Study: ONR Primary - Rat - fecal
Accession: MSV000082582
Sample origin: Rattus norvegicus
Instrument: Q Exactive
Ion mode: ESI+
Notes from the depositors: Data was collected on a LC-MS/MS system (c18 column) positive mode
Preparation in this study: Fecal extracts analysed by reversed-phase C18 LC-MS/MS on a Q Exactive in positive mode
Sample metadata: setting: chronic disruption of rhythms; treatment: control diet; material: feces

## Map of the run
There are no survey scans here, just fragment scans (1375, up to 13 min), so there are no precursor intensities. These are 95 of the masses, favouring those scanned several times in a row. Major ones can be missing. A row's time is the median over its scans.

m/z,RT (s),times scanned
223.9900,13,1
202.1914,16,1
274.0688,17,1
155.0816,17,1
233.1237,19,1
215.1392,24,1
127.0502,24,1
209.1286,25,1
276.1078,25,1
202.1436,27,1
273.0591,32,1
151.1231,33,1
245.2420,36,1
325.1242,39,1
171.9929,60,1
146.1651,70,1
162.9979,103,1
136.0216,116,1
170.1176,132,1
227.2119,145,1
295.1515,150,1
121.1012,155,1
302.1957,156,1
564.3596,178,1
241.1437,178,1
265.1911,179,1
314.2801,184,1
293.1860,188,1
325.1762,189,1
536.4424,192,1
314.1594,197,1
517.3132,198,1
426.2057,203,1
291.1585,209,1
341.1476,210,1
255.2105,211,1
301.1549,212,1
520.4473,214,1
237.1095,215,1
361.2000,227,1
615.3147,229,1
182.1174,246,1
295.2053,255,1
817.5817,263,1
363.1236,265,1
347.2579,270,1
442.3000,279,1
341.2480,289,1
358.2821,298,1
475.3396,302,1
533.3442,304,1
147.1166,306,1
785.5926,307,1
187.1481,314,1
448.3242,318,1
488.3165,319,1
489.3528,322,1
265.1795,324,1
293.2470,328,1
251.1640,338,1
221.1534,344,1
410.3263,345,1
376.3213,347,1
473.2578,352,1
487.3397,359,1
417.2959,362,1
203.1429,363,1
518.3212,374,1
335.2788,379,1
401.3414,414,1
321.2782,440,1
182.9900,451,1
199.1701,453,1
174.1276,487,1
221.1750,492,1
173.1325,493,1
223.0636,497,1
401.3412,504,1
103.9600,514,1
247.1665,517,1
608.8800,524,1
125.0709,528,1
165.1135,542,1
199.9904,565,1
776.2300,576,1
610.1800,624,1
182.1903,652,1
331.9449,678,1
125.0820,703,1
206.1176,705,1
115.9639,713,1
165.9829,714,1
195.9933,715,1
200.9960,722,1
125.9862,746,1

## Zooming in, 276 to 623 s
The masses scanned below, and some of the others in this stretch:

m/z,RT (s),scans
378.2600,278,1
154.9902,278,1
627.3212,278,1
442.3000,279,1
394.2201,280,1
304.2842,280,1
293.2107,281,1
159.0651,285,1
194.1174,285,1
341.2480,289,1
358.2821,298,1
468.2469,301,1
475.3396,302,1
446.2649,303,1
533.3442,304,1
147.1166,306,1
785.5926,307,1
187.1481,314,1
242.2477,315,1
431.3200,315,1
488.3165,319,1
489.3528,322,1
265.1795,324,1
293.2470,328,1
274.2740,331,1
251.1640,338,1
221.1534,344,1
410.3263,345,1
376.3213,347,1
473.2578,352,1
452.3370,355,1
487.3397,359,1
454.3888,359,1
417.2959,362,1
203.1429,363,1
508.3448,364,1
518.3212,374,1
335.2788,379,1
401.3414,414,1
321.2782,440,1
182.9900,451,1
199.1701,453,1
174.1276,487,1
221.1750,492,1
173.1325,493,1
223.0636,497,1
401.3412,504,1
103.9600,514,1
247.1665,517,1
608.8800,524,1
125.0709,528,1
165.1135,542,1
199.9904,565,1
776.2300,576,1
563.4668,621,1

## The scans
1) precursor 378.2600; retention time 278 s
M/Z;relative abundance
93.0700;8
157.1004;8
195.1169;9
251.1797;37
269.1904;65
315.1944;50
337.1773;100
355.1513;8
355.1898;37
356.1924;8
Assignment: Small ions: 93.0700 C7H9+. Formula: undetermined. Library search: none.

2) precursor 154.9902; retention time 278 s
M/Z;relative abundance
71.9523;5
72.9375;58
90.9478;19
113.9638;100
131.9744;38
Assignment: Likely inorganic or metal-containing ion.

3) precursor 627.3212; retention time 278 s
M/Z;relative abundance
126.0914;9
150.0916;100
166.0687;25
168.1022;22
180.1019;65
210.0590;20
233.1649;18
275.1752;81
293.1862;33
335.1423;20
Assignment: Ion C33H47N4O6S+, likely [M+H]+ of C33H46N4O6S; structure open.
Peak formulas, by exact mass:
  m/z 126.0914 C7H12NO+
  m/z 150.0916 C9H12NO+
  m/z 166.0687 C9H12NS+
  m/z 168.1022 C9H14NO2+
  m/z 180.1019 C10H14NO2+
  m/z 210.0590 C10H12NO2S+
  m/z 233.1649 C14H21N2O+
  m/z 275.1752 C16H23N2O2+
  m/z 293.1862 C16H25N2O3+

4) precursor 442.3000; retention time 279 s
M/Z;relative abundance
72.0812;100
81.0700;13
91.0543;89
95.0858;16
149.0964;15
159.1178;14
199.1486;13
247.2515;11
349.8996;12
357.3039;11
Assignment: Small ions: 149.0964 C10H13O+, 95.0858 C7H11+, 91.0543 C7H7+, 81.0700 C6H9+, 72.0812 C4H10N+. Often a marker: 91.0543 (benzyl or tropylium); isomers are possible. Formula: undetermined. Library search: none.

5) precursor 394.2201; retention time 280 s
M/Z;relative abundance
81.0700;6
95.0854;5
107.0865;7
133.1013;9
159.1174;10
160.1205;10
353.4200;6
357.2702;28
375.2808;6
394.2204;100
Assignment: Small ions: 159.1174 C12H15+, 133.1013 C10H13+, 95.0854 C7H11+, 81.0700 C6H9+. Formula: undetermined. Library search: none.

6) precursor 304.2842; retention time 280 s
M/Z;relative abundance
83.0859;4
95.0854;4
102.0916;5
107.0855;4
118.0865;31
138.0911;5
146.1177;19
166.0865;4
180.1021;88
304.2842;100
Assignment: The ion is C17H38NO3+. This scan alone may not settle the call.

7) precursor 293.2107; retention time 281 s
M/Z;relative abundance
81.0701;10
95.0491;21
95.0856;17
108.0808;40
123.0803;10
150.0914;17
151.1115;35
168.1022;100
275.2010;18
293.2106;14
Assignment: The ion is C18H29O3+. Some main peaks are unassigned, so the spectrum may be mixed.

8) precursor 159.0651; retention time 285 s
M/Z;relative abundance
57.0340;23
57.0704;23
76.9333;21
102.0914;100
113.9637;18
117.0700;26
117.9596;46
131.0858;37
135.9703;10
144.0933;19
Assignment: Best ion formula, uncertain: C7H11O4+. The call may need more than this one scan.

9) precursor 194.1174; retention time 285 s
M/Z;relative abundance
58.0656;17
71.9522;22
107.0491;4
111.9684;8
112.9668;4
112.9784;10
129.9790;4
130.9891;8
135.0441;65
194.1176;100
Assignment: Ion C11H16NO2+, likely [M]+ of C11H16NO2; structure open.
Candidates for C11H16NO2 [M]+, with the chance of each:
  (4-carboxyphenyl)methyl-trimethylazanium, C[N+](C)(C)Cc1ccc(C(=O)O)cc1, p=0.48
  (3-carboxyphenyl)methyl-trimethylazanium, C[N+](C)(C)Cc1cccc(C(=O)O)c1, p=0.03
  none of these, p=0.49
Peak formulas, by exact mass:
  m/z 58.0656 C3H8N+
  m/z 107.0491 C7H7O+ loss of C4H9NO
  m/z 135.0441 C8H7O2+ loss of C3H9N
  m/z 194.1176 C11H16NO2+ precursor

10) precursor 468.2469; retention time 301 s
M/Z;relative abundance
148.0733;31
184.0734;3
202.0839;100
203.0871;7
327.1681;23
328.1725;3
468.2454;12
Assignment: The ion is C24H35N3NaO5+. This ion alone may not settle the call.
Peak formulas, by exact mass:
  m/z 148.0733 C7H11NNaO+
  m/z 202.0839 C10H13NNaO2+
  m/z 327.1681 C17H24N2NaO3+
  m/z 468.2454 C24H35N3NaO5+ precursor

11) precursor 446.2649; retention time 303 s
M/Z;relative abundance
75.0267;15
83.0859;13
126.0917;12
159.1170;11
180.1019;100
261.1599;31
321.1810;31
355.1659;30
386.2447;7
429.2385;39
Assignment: The ion is C24H36N3O5+.
Peak formulas, by exact mass:
  m/z 83.0859 C6H11+
  m/z 126.0917 C7H12NO+
  m/z 159.1170 C12H15+
  m/z 180.1019 C10H14NO2+
  m/z 261.1599 C15H21N2O2+
  m/z 321.1810 C17H25N2O4+
  m/z 386.2447 C22H32N3O3+ loss of C2H4O2
  m/z 429.2385 C24H33N2O5+ loss of NH3

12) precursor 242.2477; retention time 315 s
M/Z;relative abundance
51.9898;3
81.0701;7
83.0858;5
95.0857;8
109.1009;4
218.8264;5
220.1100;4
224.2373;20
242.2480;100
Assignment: Ion C15H32NO+, likely [M+H]+ of C15H31NO; structure open.
Candidates for C15H31NO [M+H]+, with the chance of each:
  CCCCCCCCCCC=CCC(O)CN (in silico), p=0.13
  none of these, p=0.87
Peak formulas, by exact mass:
  m/z 81.0701 C6H9+
  m/z 83.0858 C6H11+
  m/z 95.0857 C7H11+
  m/z 109.1009 C8H13+
  m/z 224.2373 C15H30N+ loss of H2O
  m/z 242.2480 C15H32NO+ precursor

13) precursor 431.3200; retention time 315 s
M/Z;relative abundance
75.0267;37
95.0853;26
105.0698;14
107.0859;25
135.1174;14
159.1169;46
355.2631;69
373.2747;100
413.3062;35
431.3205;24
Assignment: Small ions: 159.1169 C12H15+, 135.1174 C10H15+, 107.0859 C8H11+, 105.0698 C8H9+, 95.0853 C7H11+. Formula: undetermined. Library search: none.

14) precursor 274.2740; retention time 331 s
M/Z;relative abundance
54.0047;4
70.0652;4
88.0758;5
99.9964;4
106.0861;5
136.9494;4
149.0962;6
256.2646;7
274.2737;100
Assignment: Ion C16H36NO2+, likely [M+H]+ of C16H35NO2; structure open.
Candidates, with the chance of each:
  Lauryldiethanolamine, CCCCCCCCCCCCN(CCO)CCO as [M+H]+, p=0.49
  Palmitic acid, CCCCCCCCCCCCCCCC(=O)O as [M+NH4]+, p=0.09
  none of these, p=0.42
Peak formulas, by exact mass:
  m/z 70.0652 C4H8N+
  m/z 88.0758 C4H10NO+
  m/z 106.0861 C4H12NO2+
  m/z 256.2646 C16H34NO+ loss of H2O
  m/z 274.2737 C16H36NO2+ precursor

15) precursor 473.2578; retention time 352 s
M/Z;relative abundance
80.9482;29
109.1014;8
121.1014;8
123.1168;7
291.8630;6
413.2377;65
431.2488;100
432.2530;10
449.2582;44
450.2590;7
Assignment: Mass differences fit C2H2O to 431.2488, C2H4O2 to 413.2377. Small ions: 123.1168 C9H15+, 121.1014 C9H13+, 109.1014 C8H13+. Ranked ion formulas (unconfirmed): C24H43O5P2+ 0.21. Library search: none.

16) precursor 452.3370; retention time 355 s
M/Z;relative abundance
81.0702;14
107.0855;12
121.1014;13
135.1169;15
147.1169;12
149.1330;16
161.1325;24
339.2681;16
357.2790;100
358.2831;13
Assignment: The ion is C26H46NO5+. Likely class: Steroids and steroid derivatives.
Peak formulas, by exact mass:
  m/z 81.0702 C6H9+
  m/z 107.0855 C8H11+
  m/z 121.1014 C9H13+
  m/z 135.1169 C10H15+
  m/z 147.1169 C11H15+
  m/z 149.1330 C11H17+
  m/z 161.1325 C12H17+
  m/z 339.2681 C24H35O+
  m/z 357.2790 C24H37O2+

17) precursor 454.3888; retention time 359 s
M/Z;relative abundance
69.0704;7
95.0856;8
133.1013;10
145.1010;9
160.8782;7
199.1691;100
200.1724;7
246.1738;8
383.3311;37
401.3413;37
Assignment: The ion is C27H52NO4+. Likely class: Steroids and steroid derivatives.
Peak formulas, by exact mass:
  m/z 69.0704 C5H9+
  m/z 95.0856 C7H11+
  m/z 133.1013 C10H13+
  m/z 145.1010 C11H13+
  m/z 199.1691 C12H23O2+
  m/z 383.3311 C27H43O+
  m/z 401.3413 C27H45O2+ loss of 2 H2O + NH3

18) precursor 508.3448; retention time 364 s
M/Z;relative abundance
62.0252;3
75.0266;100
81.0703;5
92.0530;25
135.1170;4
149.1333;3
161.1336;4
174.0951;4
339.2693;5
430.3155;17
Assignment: Ion C29H50NO4S+, likely [M+H]+ of C29H49NO4S; structure open. Likely class: Steroids and steroid derivatives.
Candidates for C29H49NO4S [M+H]+, with the chance of each:
  CSCCNC(=O)CCC(C)C1CCC2C3C(OC(C)=O)CC4CC(O)CCC4(C)C3CCC12C (in silico), p=0.12
  CSCCNC(=O)CCC(C)C1CCC2C3C(O)CC4CC(OC(C)=O)CCC4(C)C3CCC12C (in silico), p=0.06
  none of these, p=0.82
Peak formulas, by exact mass:
  m/z 75.0266 C3H7S+
  m/z 81.0703 C6H9+
  m/z 92.0530 C3H10NS+
  m/z 161.1336 C12H17+
  m/z 174.0951 C8H16NOS+
  m/z 339.2693 C24H35O+
  m/z 430.3155 C27H44NOS+ loss of C2H6O3

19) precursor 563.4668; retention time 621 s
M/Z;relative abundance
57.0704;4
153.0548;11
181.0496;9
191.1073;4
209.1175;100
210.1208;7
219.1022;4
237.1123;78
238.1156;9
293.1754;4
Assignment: The ion is C35H63O5+. This scan alone may not settle the call.
Peak formulas, by exact mass:
  m/z 57.0704 C4H9+
  m/z 153.0548 C8H9O3+
  m/z 181.0496 C9H9O4+
  m/z 191.1073 C12H15O2+
  m/z 209.1175 C12H17O3+
  m/z 219.1022 C13H15O3+
  m/z 237.1123 C13H17O4+

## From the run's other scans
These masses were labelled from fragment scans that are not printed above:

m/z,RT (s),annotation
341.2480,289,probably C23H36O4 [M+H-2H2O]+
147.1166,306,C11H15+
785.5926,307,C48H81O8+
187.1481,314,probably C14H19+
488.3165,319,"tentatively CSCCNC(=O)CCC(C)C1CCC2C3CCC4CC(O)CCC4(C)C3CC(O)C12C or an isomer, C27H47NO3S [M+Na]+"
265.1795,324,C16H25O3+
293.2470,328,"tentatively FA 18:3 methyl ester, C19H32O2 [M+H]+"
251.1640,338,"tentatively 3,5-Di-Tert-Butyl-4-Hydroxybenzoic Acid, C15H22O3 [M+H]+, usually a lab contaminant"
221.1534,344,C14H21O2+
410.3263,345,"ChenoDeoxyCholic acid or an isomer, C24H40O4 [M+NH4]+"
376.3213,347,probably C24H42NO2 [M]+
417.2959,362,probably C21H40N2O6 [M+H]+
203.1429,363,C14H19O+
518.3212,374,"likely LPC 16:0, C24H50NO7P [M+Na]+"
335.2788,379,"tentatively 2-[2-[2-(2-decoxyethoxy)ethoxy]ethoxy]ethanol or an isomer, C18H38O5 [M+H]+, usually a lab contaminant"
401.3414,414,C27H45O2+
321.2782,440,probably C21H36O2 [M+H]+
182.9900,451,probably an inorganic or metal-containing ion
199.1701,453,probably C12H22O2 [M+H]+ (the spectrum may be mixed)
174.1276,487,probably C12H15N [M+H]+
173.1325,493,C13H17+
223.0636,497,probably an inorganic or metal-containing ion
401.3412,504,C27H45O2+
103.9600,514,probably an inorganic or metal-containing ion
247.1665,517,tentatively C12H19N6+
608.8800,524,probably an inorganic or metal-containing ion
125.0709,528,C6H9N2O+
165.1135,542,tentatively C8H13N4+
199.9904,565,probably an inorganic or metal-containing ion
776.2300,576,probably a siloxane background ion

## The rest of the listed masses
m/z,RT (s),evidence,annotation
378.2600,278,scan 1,unlabelled
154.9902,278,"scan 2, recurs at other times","probably an inorganic or metal-containing ion (perhaps background, or a peak's tail)"
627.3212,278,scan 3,probably C33H46N4O6S [M+H]+
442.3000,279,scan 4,unlabelled
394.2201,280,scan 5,unlabelled
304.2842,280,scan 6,probably C17H38NO3+
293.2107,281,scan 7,probably C18H29O3+ (the spectrum may be mixed)
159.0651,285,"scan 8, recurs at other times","tentatively C7H11O4+ (perhaps background, or a peak's tail)"
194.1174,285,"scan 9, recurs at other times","probably C11H16NO2 [M]+ (perhaps background, or a peak's tail)"
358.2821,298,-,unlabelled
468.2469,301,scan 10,probably C24H35N3NaO5+
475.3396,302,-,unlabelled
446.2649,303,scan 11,C24H36N3O5+
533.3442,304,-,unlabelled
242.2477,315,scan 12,probably C15H31NO [M+H]+
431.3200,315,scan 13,unlabelled
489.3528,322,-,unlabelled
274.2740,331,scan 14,probably C16H35NO2 [M+H]+
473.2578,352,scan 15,unlabelled
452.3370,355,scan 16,C26H46NO5+
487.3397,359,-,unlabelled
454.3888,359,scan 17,C27H52NO4+
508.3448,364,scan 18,probably C29H49NO4S [M+H]+
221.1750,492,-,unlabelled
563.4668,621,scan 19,probably C35H63O5+